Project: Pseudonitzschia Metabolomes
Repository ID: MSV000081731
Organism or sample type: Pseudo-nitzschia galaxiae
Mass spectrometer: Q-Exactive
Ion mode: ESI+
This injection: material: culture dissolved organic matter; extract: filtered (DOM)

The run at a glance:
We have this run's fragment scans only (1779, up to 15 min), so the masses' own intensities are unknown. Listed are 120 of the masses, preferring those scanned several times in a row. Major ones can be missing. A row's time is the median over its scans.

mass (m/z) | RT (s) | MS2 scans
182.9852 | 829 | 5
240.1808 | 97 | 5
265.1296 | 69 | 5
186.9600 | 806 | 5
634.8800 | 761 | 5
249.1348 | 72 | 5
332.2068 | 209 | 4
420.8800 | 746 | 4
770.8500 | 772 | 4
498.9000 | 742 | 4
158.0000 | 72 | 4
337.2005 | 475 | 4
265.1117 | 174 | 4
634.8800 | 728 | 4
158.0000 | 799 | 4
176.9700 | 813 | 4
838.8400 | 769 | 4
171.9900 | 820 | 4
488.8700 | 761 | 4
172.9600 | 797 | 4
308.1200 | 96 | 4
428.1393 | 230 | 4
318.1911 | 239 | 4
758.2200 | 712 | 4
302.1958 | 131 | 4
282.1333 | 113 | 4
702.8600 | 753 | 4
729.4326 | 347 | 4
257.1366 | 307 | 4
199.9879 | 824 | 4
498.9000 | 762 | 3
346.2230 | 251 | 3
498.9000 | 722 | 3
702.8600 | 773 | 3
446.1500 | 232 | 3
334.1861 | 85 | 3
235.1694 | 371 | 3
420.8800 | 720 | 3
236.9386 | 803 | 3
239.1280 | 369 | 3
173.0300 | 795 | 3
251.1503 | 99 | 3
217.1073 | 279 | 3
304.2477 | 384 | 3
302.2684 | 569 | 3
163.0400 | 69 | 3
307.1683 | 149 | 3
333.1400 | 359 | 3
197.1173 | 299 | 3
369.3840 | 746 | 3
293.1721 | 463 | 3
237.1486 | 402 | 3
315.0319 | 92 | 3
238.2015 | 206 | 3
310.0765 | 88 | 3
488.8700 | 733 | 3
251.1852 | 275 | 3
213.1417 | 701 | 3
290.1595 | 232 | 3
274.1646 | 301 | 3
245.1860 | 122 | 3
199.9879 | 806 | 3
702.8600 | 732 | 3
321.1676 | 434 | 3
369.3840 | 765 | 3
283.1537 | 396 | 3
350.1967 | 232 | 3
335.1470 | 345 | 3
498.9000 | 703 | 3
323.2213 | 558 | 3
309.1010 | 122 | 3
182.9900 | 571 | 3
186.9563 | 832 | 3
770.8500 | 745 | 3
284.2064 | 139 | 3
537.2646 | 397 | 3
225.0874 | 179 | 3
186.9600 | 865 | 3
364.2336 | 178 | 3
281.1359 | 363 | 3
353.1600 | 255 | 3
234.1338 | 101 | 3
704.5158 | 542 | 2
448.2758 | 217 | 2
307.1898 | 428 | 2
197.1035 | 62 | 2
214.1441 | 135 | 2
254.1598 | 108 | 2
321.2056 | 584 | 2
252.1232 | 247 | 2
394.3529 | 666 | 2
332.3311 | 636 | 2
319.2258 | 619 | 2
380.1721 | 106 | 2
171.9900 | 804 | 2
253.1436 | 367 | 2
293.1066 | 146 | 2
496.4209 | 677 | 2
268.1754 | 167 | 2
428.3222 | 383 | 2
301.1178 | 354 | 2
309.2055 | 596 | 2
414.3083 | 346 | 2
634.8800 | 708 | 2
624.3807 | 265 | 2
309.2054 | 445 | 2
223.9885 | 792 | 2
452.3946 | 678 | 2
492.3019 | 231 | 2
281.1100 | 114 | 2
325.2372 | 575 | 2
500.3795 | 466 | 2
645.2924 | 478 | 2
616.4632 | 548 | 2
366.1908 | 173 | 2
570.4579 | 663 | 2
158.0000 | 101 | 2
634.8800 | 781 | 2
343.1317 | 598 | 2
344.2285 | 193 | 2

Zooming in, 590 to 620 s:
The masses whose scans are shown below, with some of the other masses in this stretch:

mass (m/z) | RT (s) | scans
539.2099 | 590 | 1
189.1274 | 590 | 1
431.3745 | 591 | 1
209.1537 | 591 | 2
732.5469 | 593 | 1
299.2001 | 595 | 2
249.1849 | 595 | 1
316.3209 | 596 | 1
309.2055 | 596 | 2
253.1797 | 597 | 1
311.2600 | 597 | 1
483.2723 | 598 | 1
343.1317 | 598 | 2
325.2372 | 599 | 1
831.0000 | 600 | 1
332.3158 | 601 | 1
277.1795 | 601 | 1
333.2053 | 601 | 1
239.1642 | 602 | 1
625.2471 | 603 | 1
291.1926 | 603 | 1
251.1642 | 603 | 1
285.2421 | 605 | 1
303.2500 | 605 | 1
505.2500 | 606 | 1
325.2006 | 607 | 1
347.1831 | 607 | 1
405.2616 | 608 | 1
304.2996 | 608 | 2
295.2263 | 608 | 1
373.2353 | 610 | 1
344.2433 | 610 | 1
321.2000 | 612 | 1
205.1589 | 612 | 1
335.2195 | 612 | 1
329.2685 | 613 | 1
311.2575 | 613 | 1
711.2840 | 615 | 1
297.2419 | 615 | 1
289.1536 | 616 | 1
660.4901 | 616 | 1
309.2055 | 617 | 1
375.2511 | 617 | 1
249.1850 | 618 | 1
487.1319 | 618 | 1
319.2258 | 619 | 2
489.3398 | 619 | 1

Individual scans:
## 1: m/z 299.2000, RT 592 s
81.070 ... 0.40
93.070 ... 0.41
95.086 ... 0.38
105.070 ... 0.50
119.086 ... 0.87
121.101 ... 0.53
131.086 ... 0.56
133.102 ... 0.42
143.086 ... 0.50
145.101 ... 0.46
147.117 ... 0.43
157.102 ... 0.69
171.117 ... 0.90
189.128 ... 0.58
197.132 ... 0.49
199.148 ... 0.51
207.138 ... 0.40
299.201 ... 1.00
Ion formula C20H27O2+; adduct and structure open. (p = 1.00).
Fragment ions:
299.201 C20H27O2+ (precursor)
207.138 C13H19O2+ (loss of C7H8)
199.148 C15H19+ (loss of C5H8O2)
197.132 C15H17+ (loss of C5H10O2)
189.128 C13H17O+ (loss of C7H10O)
171.117 C13H15+ (loss of C7H12O2)
157.102 C12H13+ (loss of C8H14O2)
147.117 C11H15+ (loss of C9H12O2)
145.101 C11H13+ (loss of C9H14O2)
143.086 C11H11+ (loss of C9H16O2)
133.102 C10H13+ (loss of C10H14O2)
131.086 C10H11+ (loss of C10H16O2)
121.101 C9H13+ (loss of C11H14O2)
119.086 C9H11+ (loss of C11H16O2)
105.070 C8H9+ (loss of C12H18O2)
95.086 C7H11+
93.070 C7H9+
81.070 C6H9+

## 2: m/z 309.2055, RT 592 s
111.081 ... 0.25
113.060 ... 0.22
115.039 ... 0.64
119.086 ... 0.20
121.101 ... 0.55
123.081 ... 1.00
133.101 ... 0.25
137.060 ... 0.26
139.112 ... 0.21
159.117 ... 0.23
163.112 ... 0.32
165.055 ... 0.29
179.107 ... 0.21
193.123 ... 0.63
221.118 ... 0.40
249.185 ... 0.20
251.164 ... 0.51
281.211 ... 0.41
Ion formula C18H29O4+; adduct and structure open. (p = 0.99).
Fragment ions:
281.211 C17H29O3+ (loss of CO)
251.164 C15H23O3+ (loss of C3H6O)
249.185 C16H25O2+ (loss of C2H4O2)
221.118 C13H17O3+ (loss of C5H12O)
193.123 C12H17O2+ (loss of C6H12O2)
179.107 C11H15O2+ (loss of C7H14O2)
165.055 C9H9O3+ (loss of C9H20O)
163.112 C11H15O+ (loss of C7H14O3)
159.117 C12H15+ (loss of C6H14O4)
139.112 C9H15O+ (loss of C9H14O3)
137.060 C8H9O2+ (loss of C10H20O2)
133.101 C10H13+ (loss of C8H16O4)
123.081 C8H11O+ (loss of C10H18O3)
121.101 C9H13+ (loss of C9H16O4)
119.086 C9H11+ (loss of C9H18O4)
115.039 C5H7O3+ (loss of C13H22O)
113.060 C6H9O2+ (loss of C12H20O2)
111.081 C7H11O+ (loss of C11H18O3)

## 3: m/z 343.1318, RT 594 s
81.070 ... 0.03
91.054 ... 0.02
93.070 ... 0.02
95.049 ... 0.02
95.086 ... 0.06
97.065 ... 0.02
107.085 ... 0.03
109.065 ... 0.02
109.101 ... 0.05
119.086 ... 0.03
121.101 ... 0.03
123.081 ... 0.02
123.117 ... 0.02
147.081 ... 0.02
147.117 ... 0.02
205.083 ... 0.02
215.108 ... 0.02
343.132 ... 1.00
Low-mass fragments fit 147.117 C11H15+, 123.117 C9H15+, 123.081 C8H11O+, 121.101 C9H13+, 119.086 C9H11+, 109.101 C8H13+, 107.085 C8H11+, 95.086 C7H11+, 93.070 C7H9+, 91.054 C7H7+, 81.070 C6H9+. Commonly read as 91.054 (benzyl or tropylium), though other structures fit. Candidate ion formulas, none certain: C23H19O3+, score 0.22; C15H23N2O5S+, score 0.20.

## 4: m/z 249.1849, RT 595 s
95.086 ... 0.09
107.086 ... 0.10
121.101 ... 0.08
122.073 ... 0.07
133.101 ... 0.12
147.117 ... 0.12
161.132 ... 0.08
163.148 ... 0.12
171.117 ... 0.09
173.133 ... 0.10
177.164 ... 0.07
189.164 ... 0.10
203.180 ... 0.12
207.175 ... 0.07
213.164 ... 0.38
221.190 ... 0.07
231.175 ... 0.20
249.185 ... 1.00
Ion formula C16H25O2+; adduct and structure open. (p = 1.00).
Fragment ions:
249.185 C16H25O2+ (precursor)
231.175 C16H23O+ (loss of H2O)
221.190 C15H25O+ (loss of CO)
213.164 C16H21+ (loss of 2 H2O)
207.175 C14H23O+ (loss of C2H2O)
203.180 C15H23+ (loss of CH2O2)
189.164 C14H21+ (loss of C2H4O2)
177.164 C13H21+ (loss of C3H4O2)
173.133 C13H17+ (loss of C3H8O2)
171.117 C13H15+
163.148 C12H19+ (loss of C4H6O2)
161.132 C12H17+ (loss of C4H8O2)
147.117 C11H15+ (loss of C5H10O2)
133.101 C10H13+ (loss of C6H12O2)
122.073 C8H10O+•
121.101 C9H13+ (loss of C7H12O2)
107.086 C8H11+ (loss of C8H14O2)
95.086 C7H11+ (loss of C9H14O2)

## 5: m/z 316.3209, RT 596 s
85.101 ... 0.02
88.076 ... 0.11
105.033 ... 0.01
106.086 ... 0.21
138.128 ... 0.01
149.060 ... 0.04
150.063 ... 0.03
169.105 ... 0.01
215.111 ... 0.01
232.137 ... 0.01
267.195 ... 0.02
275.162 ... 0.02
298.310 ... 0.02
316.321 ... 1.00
Ion formula C19H42NO2+; adduct and structure open. (p = 1.00).
Fragment ions:
316.321 C19H42NO2+ (precursor)
298.310 C19H40NO+ (loss of H2O)
85.101 C6H13+

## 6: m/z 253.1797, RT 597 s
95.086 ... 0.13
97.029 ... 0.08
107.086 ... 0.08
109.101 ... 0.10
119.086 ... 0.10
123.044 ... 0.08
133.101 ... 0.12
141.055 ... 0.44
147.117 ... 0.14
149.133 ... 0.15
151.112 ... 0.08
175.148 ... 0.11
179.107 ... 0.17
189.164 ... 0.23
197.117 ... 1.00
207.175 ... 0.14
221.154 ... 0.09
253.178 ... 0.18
Ion C15H25O3+, likely [M+H]+ of C15H24O3; structure open. (p = 0.96).
Fragment ions:
253.178 C15H25O3+ (precursor)
221.154 C14H21O2+ (loss of CH4O)
207.175 C14H23O+ (loss of CH2O2)
197.117 C11H17O3+ (loss of C4H8)
189.164 C14H21+ (loss of CH2O2 + H2O)
179.107 C11H15O2+ (loss of C4H10O)
175.148 C13H19+ (loss of C2H6O3)
151.112 C10H15O+ (loss of C5H10O2)
149.133 C11H17+ (loss of C4H8O3)
147.117 C11H15+ (loss of C4H10O3)
141.055 C7H9O3+ (loss of C8H16)
133.101 C10H13+ (loss of C5H12O3)
123.044 C7H7O2+ (loss of C8H18O)
119.086 C9H11+ (loss of C6H14O3)
109.101 C8H13+ (loss of C7H12O3)
107.086 C8H11+ (loss of C7H14O3)
97.029 C5H5O2+ (loss of C10H20O)
95.086 C7H11+ (loss of C8H14O3)

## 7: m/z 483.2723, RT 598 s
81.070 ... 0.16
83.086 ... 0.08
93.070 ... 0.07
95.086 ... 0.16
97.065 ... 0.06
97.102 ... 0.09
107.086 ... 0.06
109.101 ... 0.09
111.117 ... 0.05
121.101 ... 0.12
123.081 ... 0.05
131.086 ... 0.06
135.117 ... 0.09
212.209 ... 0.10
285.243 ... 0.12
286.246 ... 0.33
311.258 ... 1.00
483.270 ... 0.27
Ion C22H44O9P+, likely [M+H]+ of C22H43O9P; structure open. (p = 0.93).
Fragment ions:
483.270 C22H44O9P+ (precursor)
311.258 C19H35O3+ (loss of C3H9O6P)
285.243 C17H33O3+ (loss of C5H11O6P)
135.117 C10H15+
131.086 C10H11+
123.081 C8H11O+
121.101 C9H13+
111.117 C8H15+
109.101 C8H13+
107.086 C8H11+
97.102 C7H13+
97.065 C6H9O+
95.086 C7H11+
93.070 C7H9+
83.086 C6H11+
81.070 C6H9+

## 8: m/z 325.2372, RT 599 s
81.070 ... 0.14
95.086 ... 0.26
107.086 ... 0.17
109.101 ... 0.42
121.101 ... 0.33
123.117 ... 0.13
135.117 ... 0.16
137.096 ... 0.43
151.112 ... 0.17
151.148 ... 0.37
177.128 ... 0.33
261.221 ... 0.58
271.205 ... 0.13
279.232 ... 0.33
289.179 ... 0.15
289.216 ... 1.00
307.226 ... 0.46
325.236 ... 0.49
Ion formula C19H33O4+; adduct and structure open. (p = 0.98).
Fragment ions:
325.236 C19H33O4+ (precursor)
307.226 C19H31O3+ (loss of H2O)
289.216 C19H29O2+ (loss of 2 H2O)
279.232 C18H31O2+ (loss of CH2O2)
271.205 C19H27O+ (loss of 3 H2O)
261.221 C18H29O+ (loss of CH2O2 + H2O)
177.128 C12H17O+ (loss of C7H16O3)
151.148 C11H19+ (loss of C8H14O4)
151.112 C10H15O+ (loss of C9H18O3)
137.096 C9H13O+ (loss of C10H20O3)
135.117 C10H15+ (loss of C9H18O4)
123.117 C9H15+
121.101 C9H13+
109.101 C8H13+
107.086 C8H11+
95.086 C7H11+
81.070 C6H9+

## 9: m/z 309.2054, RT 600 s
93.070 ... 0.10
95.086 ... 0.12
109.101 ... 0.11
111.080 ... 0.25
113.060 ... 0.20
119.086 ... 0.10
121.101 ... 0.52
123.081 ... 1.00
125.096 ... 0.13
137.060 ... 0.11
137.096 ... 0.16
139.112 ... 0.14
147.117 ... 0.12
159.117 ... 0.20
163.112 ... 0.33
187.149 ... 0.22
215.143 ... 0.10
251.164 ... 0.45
Ion formula C18H29O4+; adduct and structure open. (p = 0.98).
Fragment ions:
251.164 C15H23O3+ (loss of C3H6O)
215.143 C15H19O+
187.149 C14H19+ (loss of C4H10O4)
163.112 C11H15O+ (loss of C7H14O3)
159.117 C12H15+ (loss of C6H14O4)
147.117 C11H15+ (loss of C7H14O4)
139.112 C9H15O+ (loss of C9H14O3)
137.096 C9H13O+ (loss of C9H16O3)
137.060 C8H9O2+ (loss of C10H20O2)
125.096 C8H13O+ (loss of C10H16O3)
123.081 C8H11O+ (loss of C10H18O3)
121.101 C9H13+ (loss of C9H16O4)
119.086 C9H11+ (loss of C9H18O4)
113.060 C6H9O2+ (loss of C12H20O2)
111.080 C7H11O+ (loss of C11H18O3)
109.101 C8H13+
95.086 C7H11+
93.070 C7H9+

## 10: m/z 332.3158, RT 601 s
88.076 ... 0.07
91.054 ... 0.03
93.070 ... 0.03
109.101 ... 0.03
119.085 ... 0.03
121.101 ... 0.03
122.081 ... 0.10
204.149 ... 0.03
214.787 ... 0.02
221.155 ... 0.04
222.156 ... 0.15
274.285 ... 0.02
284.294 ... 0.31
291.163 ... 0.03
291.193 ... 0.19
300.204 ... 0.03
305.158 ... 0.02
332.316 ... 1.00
Best ion formula, uncertain: C19H42NO3+. A better scan would help confirm this. (p = 0.69).
Fragment ions:
332.316 C19H42NO3+ (precursor)
284.294 C18H38NO+ (loss of CH4O2)
122.081 C4H12NO3+
121.101 C9H13+
119.085 C9H11+
109.101 C8H13+
93.070 C7H9+
91.054 C7H7+
88.076 C4H10NO+

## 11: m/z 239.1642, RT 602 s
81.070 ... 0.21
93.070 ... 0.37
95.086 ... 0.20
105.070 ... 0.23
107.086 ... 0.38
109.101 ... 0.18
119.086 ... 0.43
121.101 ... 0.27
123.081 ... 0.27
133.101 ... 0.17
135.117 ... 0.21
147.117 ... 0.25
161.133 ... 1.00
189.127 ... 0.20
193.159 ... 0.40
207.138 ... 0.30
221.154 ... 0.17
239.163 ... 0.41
Ion formula C14H23O3+; adduct and structure open. (p = 1.00).
Fragment ions:
239.163 C14H23O3+ (precursor)
221.154 C14H21O2+ (loss of H2O)
207.138 C13H19O2+ (loss of CH4O)
193.159 C13H21O+ (loss of CH2O2)
189.127 C13H17O+
161.133 C12H17+ (loss of C2H6O3)
147.117 C11H15+ (loss of C3H8O3)
135.117 C10H15+ (loss of C4H8O3)
133.101 C10H13+ (loss of C4H10O3)
123.081 C8H11O+ (loss of C6H12O2)
121.101 C9H13+ (loss of C5H10O3)
119.086 C9H11+ (loss of C5H12O3)
109.101 C8H13+ (loss of C6H10O3)
107.086 C8H11+ (loss of C6H12O3)
105.070 C8H9+ (loss of C6H14O3)
95.086 C7H11+ (loss of C7H12O3)
93.070 C7H9+ (loss of C7H14O3)
81.070 C6H9+ (loss of C8H14O3)

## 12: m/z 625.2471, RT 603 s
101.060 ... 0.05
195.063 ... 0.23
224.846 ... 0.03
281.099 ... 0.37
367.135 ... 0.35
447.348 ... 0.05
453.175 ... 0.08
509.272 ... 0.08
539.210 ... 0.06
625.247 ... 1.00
[M+Na]+ of C28H42O14; best candidate, uncertain: CC1CC(=O)OC(C)CC(=O)OC(C)CC(=O)OC(C)CC(=O)OC(C)CC(=O)OC(C)CC(=O)OC(C)CC(=O)O1. (p = 0.57). Class: Carboxylic acids and derivatives.
Fragment ions:
625.247 C28H42NaO14+ (precursor)
539.210 C24H36NaO12+ (loss of C4H6O2)
509.272 C25H42NaO9+ (loss of C3O5)
367.135 C16H24NaO8+
281.099 C12H18NaO6+
195.063 C8H12NaO4+
101.060 C5H9O2+
Chance of each structure for C28H42O14 [M+Na]+:
57% CC1CC(=O)OC(C)CC(=O)OC(C)CC(=O)OC(C)CC(=O)OC(C)CC(=O)OC(C)CC(=O)OC(C)CC(=O)O1
6% CCC1OC(=O)C(CC)OC(=O)C(CC)OC(=O)C(CC)OC(=O)C(CC)OC(=O)C(CC)OC(=O)C(CC)OC1=O
37% other

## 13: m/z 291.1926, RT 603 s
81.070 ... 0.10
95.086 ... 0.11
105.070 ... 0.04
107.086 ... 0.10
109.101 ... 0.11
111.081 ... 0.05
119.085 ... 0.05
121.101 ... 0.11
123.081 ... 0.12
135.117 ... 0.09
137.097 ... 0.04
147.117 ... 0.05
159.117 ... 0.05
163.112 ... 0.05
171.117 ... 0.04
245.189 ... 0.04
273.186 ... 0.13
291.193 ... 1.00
Low-mass fragments fit 137.097 C9H13O+, 135.117 C10H15+, 123.081 C8H11O+, 121.101 C9H13+, 111.081 C7H11O+, 109.101 C8H13+, 107.086 C8H11+, 95.086 C7H11+, 81.070 C6H9+.

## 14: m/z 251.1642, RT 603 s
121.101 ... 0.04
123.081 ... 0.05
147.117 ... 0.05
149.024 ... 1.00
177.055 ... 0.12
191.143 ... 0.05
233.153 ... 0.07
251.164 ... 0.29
Ion C15H23O3+, likely [M+H]+ of C15H22O3; structure open. Some main peaks are unassigned, so the spectrum may be mixed.

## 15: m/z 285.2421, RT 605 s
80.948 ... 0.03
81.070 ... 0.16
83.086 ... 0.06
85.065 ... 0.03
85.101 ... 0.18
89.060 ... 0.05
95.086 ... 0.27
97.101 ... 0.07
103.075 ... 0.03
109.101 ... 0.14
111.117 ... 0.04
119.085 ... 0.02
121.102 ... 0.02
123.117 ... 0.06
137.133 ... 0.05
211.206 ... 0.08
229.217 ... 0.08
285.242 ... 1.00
Ion formula C17H33O3+; adduct and structure open. (p = 1.00).
Fragment ions:
285.242 C17H33O3+ (precursor)
229.217 C14H29O2+ (loss of C3H4O)
211.206 C14H27O+ (loss of C3H6O2)
137.133 C10H17+ (loss of C7H16O3)
123.117 C9H15+ (loss of C8H18O3)
121.102 C9H13+
119.085 C9H11+
111.117 C8H15+ (loss of C9H18O3)
109.101 C8H13+ (loss of C9H20O3)
103.075 C5H11O2+ (loss of C12H22O)
97.101 C7H13+ (loss of C10H20O3)
95.086 C7H11+ (loss of C10H22O3)
85.101 C6H13+
85.065 C5H9O+
83.086 C6H11+
81.070 C6H9+

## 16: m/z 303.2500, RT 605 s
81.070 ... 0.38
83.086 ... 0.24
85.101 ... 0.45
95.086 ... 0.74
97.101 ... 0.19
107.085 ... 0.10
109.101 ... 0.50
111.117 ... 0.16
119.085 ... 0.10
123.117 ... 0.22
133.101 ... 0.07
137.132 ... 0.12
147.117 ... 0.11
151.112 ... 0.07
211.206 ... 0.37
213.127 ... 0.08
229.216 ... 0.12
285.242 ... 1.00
Low-mass fragments fit 97.101 C7H13+, 95.086 C7H11+, 85.101 C6H13+, 83.086 C6H11+, 81.070 C6H9+.

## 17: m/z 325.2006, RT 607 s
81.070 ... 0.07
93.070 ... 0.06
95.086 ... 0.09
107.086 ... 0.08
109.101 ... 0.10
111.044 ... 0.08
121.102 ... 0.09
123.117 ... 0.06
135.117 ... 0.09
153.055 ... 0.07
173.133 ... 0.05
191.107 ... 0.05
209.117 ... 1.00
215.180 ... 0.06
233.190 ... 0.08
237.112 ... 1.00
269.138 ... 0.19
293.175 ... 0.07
Ion formula C18H29O5+; adduct and structure open. Another ion of the same compound would help confirm this. (p = 0.95).
Fragment ions:
293.175 C17H25O4+ (loss of CH4O)
269.138 C14H21O5+ (loss of C4H8)
237.112 C13H17O4+ (loss of C5H12O)
233.190 C16H25O+ (loss of C2H4O4)
215.180 C16H23+ (loss of C2H6O5)
209.117 C12H17O3+ (loss of C6H12O2)
191.107 C12H15O2+ (loss of C6H14O3)
173.133 C13H17+ (loss of C5H12O5)
153.055 C8H9O3+ (loss of C10H20O2)
135.117 C10H15+ (loss of C8H14O5)
123.117 C9H15+
121.102 C9H13+
111.044 C6H7O2+
109.101 C8H13+
107.086 C8H11+
95.086 C7H11+
93.070 C7H9+
81.070 C6H9+

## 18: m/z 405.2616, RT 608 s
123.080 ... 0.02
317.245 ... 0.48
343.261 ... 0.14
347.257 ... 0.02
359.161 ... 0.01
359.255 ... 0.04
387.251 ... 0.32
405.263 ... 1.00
Ion C22H38NaO5+, likely [M+Na]+ of C22H38O5; structure open. (p = 0.97).
Fragment ions:
405.263 C22H38NaO5+ (precursor)
387.251 C22H36NaO4+ (loss of H2O)
359.255 C21H36NaO3+ (loss of CH2O2)
343.261 C21H36NaO2+ (loss of CH2O3)
317.245 C19H34NaO2+ (loss of C3H4O3)

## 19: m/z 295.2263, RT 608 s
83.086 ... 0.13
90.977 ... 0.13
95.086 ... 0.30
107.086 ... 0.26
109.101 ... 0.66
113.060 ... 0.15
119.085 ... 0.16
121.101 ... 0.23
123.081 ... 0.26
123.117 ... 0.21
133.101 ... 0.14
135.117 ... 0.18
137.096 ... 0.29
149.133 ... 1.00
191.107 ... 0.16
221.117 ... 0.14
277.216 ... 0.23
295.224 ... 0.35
Ion formula C18H31O3+; adduct and structure open. (p = 1.00).
Fragment ions:
295.224 C18H31O3+ (precursor)
277.216 C18H29O2+ (loss of H2O)
149.133 C11H17+ (loss of C7H14O3)
137.096 C9H13O+ (loss of C9H18O2)
135.117 C10H15+ (loss of C8H16O3)
133.101 C10H13+ (loss of C8H18O3)
123.117 C9H15+ (loss of C9H16O3)
123.081 C8H11O+ (loss of C10H20O2)
121.101 C9H13+ (loss of C9H18O3)
119.085 C9H11+ (loss of C9H20O3)
113.060 C6H9O2+ (loss of C12H22O)
109.101 C8H13+ (loss of C10H18O3)
107.086 C8H11+ (loss of C10H20O3)
95.086 C7H11+
83.086 C6H11+

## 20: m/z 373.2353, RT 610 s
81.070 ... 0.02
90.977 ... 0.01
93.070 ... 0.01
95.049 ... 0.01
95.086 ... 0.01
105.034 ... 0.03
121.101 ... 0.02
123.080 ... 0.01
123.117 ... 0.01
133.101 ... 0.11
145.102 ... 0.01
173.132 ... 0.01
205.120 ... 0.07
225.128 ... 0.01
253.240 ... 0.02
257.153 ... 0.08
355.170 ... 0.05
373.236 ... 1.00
Best ion formula, uncertain: C21H34NaO4+. (p = 0.75).
Fragment ions:
373.236 C21H34NaO4+ (precursor)
205.120 C11H18NaO2+ (loss of C10H16O2)
173.132 C13H17+
145.102 C11H13+
133.101 C10H13+
123.117 C9H15+
123.080 C8H11O+
121.101 C9H13+
105.034 C7H5O+
95.086 C7H11+
95.049 C6H7O+
93.070 C7H9+
81.070 C6H9+
Chance of each structure for C21H34O4 [M+Na]+:
5% COC(=O)CC1(C)CCC2(O1)C(C)=C(O)CC1C(C)(C)CCCC12C
4% COC(=O)CC1(C)CCC2(O1)C(C)=CCC1C(C)(CO)CCCC12C
4% COC(=O)CC1(C)CCC2(O1)C(CO)=CCC1C(C)(C)CCCC12C
87% other

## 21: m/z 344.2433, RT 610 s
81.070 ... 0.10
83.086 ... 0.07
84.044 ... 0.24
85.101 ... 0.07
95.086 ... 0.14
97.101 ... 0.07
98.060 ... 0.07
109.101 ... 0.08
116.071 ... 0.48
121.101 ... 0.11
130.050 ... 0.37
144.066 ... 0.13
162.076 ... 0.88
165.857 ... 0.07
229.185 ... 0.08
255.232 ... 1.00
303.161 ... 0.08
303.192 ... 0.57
Ion C18H34NO5+, likely [M+H]+ of C18H33NO5; structure open. (p = 0.92).
Fragment ions:
255.232 C16H31O2+ (loss of C2H3NO3)
162.076 C6H12NO4+ (loss of C12H22O)
144.066 C6H10NO3+
130.050 C5H8NO3+
121.101 C9H13+
116.071 C5H10NO2+
109.101 C8H13+
98.060 C5H8NO+
97.101 C7H13+
95.086 C7H11+
85.101 C6H13+
84.044 C4H6NO+
83.086 C6H11+
81.070 C6H9+

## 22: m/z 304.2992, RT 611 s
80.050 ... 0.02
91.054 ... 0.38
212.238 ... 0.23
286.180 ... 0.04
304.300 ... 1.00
Ion formula C21H38N+; adduct and structure open. (p = 1.00).
Fragment ions:
304.300 C21H38N+ (precursor)
212.238 C14H30N+ (loss of C7H8)
91.054 C7H7+
80.050 C5H6N+

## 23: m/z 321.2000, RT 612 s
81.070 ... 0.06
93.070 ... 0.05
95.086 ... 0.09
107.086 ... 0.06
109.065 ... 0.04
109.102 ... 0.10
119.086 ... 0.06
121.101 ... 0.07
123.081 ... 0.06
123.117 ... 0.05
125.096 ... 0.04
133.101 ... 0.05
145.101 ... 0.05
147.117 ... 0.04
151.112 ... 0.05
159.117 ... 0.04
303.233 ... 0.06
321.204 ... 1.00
Low-mass fragments fit 159.117 C12H15+, 147.117 C11H15+, 145.101 C11H13+, 133.101 C10H13+, 123.117 C9H15+, 123.081 C8H11O+, 121.101 C9H13+, 119.086 C9H11+, 109.102 C8H13+, 107.086 C8H11+, 95.086 C7H11+, 93.070 C7H9+, 81.070 C6H9+. Candidate ion formulas, none certain: C18H29N2OS+, score 0.31.

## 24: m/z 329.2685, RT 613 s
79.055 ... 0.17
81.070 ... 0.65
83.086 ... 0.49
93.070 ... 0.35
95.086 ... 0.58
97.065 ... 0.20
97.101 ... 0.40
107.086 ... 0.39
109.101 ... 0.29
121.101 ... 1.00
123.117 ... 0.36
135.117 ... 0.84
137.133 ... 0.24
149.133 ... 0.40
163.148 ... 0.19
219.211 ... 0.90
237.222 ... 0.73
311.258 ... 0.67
Ion formula C19H37O4+; adduct and structure open. (p = 1.00).
Fragment ions:
311.258 C19H35O3+ (loss of H2O)
237.222 C16H29O+ (loss of C3H8O3)
219.211 C16H27+
163.148 C12H19+
149.133 C11H17+
137.133 C10H17+ (loss of C9H20O4)
135.117 C10H15+
123.117 C9H15+
121.101 C9H13+
109.101 C8H13+
107.086 C8H11+
97.101 C7H13+
97.065 C6H9O+
95.086 C7H11+
93.070 C7H9+
83.086 C6H11+
81.070 C6H9+
79.055 C6H7+

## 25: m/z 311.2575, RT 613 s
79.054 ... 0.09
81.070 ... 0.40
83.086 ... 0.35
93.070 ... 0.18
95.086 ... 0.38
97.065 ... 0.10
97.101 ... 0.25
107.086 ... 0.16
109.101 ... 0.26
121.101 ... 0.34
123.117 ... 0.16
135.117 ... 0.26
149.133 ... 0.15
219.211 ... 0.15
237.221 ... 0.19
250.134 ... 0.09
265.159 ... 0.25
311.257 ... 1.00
Ion formula C19H35O3+; adduct and structure open. (p = 1.00). Class: Glycerolipids. May be an in-source fragment.
Fragment ions:
311.257 C19H35O3+ (precursor)
237.221 C16H29O+ (loss of C3H6O2)
219.211 C16H27+ (loss of C3H8O3)
149.133 C11H17+ (loss of C8H18O3)
135.117 C10H15+ (loss of C9H20O3)
123.117 C9H15+ (loss of C10H20O3)
121.101 C9H13+ (loss of C10H22O3)
109.101 C8H13+
107.086 C8H11+
97.101 C7H13+
97.065 C6H9O+
95.086 C7H11+
93.070 C7H9+
83.086 C6H11+
81.070 C6H9+
79.054 C6H7+

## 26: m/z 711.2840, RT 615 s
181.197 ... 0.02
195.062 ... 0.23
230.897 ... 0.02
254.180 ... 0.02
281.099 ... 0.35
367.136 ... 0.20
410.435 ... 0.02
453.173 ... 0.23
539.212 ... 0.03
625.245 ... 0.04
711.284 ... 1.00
Ion formula C32H48NaO16+; adduct and structure open. (p = 0.99).
Fragment ions:
711.284 C32H48NaO16+ (precursor)
625.245 C28H42NaO14+ (loss of C4H6O2)
453.173 C20H30NaO10+
367.136 C16H24NaO8+
281.099 C12H18NaO6+
195.062 C8H12NaO4+

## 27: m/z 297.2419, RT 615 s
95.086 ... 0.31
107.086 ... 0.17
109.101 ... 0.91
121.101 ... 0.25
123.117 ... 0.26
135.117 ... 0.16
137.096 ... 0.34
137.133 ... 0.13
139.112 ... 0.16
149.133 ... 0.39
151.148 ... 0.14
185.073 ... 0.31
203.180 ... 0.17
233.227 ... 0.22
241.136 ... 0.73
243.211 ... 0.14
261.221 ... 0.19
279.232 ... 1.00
Ion formula C18H33O3+; adduct and structure open. (p = 1.00).
Fragment ions:
279.232 C18H31O2+ (loss of H2O)
261.221 C18H29O+ (loss of 2 H2O)
243.211 C18H27+ (loss of 3 H2O)
233.227 C17H29+ (loss of CH2O2 + H2O)
203.180 C15H23+
151.148 C11H19+ (loss of C7H14O3)
149.133 C11H17+ (loss of C7H16O3)
139.112 C9H15O+ (loss of C9H18O2)
137.133 C10H17+ (loss of C8H16O3)
137.096 C9H13O+ (loss of C9H20O2)
135.117 C10H15+ (loss of C8H18O3)
123.117 C9H15+ (loss of C9H18O3)
121.101 C9H13+ (loss of C9H20O3)
109.101 C8H13+ (loss of C10H20O3)
107.086 C8H11+ (loss of C10H22O3)
95.086 C7H11+

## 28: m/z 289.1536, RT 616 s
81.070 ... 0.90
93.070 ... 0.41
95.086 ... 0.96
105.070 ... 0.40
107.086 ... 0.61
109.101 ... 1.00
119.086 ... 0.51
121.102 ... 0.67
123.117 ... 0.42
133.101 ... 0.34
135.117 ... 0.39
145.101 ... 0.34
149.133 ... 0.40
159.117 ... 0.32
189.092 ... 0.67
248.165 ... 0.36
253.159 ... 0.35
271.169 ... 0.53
Ion C12H27NaO4P+, likely [M+Na]+ of C12H27O4P; structure open. Another ion of the same compound would help confirm this. (p = 0.90).
Fragment ions:
149.133 C11H17+
145.101 C11H13+
135.117 C10H15+
133.101 C10H13+
123.117 C9H15+
121.102 C9H13+
119.086 C9H11+
109.101 C8H13+
107.086 C8H11+
105.070 C8H9+
95.086 C7H11+
93.070 C7H9+
81.070 C6H9+

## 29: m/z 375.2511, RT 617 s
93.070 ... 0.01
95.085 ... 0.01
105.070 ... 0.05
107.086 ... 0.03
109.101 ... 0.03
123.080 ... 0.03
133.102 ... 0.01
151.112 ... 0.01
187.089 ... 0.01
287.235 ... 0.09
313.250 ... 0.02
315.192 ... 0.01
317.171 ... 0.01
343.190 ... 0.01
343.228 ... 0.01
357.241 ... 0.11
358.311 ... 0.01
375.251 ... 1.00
Ion C21H36NaO4+, likely [M+Na]+ of C21H36O4; structure open. (p = 0.96).
Fragment ions:
375.251 C21H36NaO4+ (precursor)
357.241 C21H34NaO3+ (loss of H2O)
317.171 C17H26NaO4+ (loss of C4H10)
315.192 C18H28NaO3+ (loss of C3H8O)
313.250 C20H34NaO+ (loss of CH2O3)
287.235 C18H32NaO+ (loss of C3H4O3)
151.112 C10H15O+
133.102 C10H13+
123.080 C8H11O+
109.101 C8H13+
107.086 C8H11+
105.070 C8H9+
95.085 C7H11+
93.070 C7H9+

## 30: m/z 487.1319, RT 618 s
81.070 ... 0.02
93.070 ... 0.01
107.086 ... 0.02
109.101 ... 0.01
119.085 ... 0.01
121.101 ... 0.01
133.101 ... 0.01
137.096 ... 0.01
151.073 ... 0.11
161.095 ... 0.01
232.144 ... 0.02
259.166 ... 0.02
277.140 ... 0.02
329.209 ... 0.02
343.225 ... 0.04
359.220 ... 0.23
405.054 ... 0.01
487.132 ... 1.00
Low-mass fragments fit 137.096 C9H13O+, 133.101 C10H13+, 121.101 C9H13+, 119.085 C9H11+, 109.101 C8H13+, 107.086 C8H11+, 93.070 C7H9+, 81.070 C6H9+.

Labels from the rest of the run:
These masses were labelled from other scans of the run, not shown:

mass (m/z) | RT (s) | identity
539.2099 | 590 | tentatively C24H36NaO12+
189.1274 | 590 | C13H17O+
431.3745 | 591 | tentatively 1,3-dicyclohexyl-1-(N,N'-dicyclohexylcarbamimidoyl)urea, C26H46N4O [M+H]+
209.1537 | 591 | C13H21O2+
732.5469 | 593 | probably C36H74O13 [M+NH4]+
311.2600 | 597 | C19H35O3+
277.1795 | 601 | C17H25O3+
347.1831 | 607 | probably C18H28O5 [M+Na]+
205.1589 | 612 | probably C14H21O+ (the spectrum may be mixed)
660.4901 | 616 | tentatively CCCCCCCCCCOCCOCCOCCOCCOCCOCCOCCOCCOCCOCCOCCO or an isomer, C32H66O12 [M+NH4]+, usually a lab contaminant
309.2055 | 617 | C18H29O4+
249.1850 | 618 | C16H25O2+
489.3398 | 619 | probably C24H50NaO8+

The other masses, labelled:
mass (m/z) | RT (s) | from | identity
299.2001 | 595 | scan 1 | C20H27O2+
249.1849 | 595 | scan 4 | C16H25O2+
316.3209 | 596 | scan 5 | C19H42NO2+
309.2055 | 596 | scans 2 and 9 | C18H29O4+
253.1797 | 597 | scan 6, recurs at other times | probably C15H24O3 [M+H]+ (perhaps background, or a peak's tail)
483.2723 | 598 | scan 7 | probably C22H43O9P [M+H]+
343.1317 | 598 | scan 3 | unlabelled
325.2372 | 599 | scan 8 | C19H33O4+
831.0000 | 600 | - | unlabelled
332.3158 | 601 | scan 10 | tentatively C19H42NO3+
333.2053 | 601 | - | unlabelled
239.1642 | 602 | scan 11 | C14H23O3+
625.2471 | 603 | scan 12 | tentatively CC1CC(=O)OC(C)CC(=O)OC(C)CC(=O)OC(C)CC(=O)OC(C)CC(=O)OC(C)CC(=O)OC(C)CC(=O)O1, C28H42O14 [M+Na]+, usually a lab contaminant
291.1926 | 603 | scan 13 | unlabelled
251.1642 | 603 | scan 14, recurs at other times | probably C15H22O3 [M+H]+ (the spectrum may be mixed) (perhaps background, or a peak's tail)
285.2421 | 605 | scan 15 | C17H33O3+
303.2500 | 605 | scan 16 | unlabelled
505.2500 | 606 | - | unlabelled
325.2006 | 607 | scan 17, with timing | probably [M+H]+ of the molecule that gives 347.1831 (C18H28O5)
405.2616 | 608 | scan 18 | probably C22H38O5 [M+Na]+
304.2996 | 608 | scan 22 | C21H38N+
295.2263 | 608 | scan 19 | C18H31O3+
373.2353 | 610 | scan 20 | tentatively C21H34NaO4+
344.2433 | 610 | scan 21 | probably C18H33NO5 [M+H]+
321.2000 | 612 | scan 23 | unlabelled
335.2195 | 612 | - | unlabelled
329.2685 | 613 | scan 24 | C19H37O4+
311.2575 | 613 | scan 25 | C19H35O3+
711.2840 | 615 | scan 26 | C32H48NaO16+
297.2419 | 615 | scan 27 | C18H33O3+
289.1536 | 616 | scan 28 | probably C12H27O4P [M+Na]+
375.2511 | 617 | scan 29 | probably C21H36O4 [M+Na]+
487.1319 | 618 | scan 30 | unlabelled
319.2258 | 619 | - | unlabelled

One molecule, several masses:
- At 607 s, 2 masses probably come from one molecule, C18H28O5: 347.1831 [M+Na]+ and 325.2006 [M+H]+.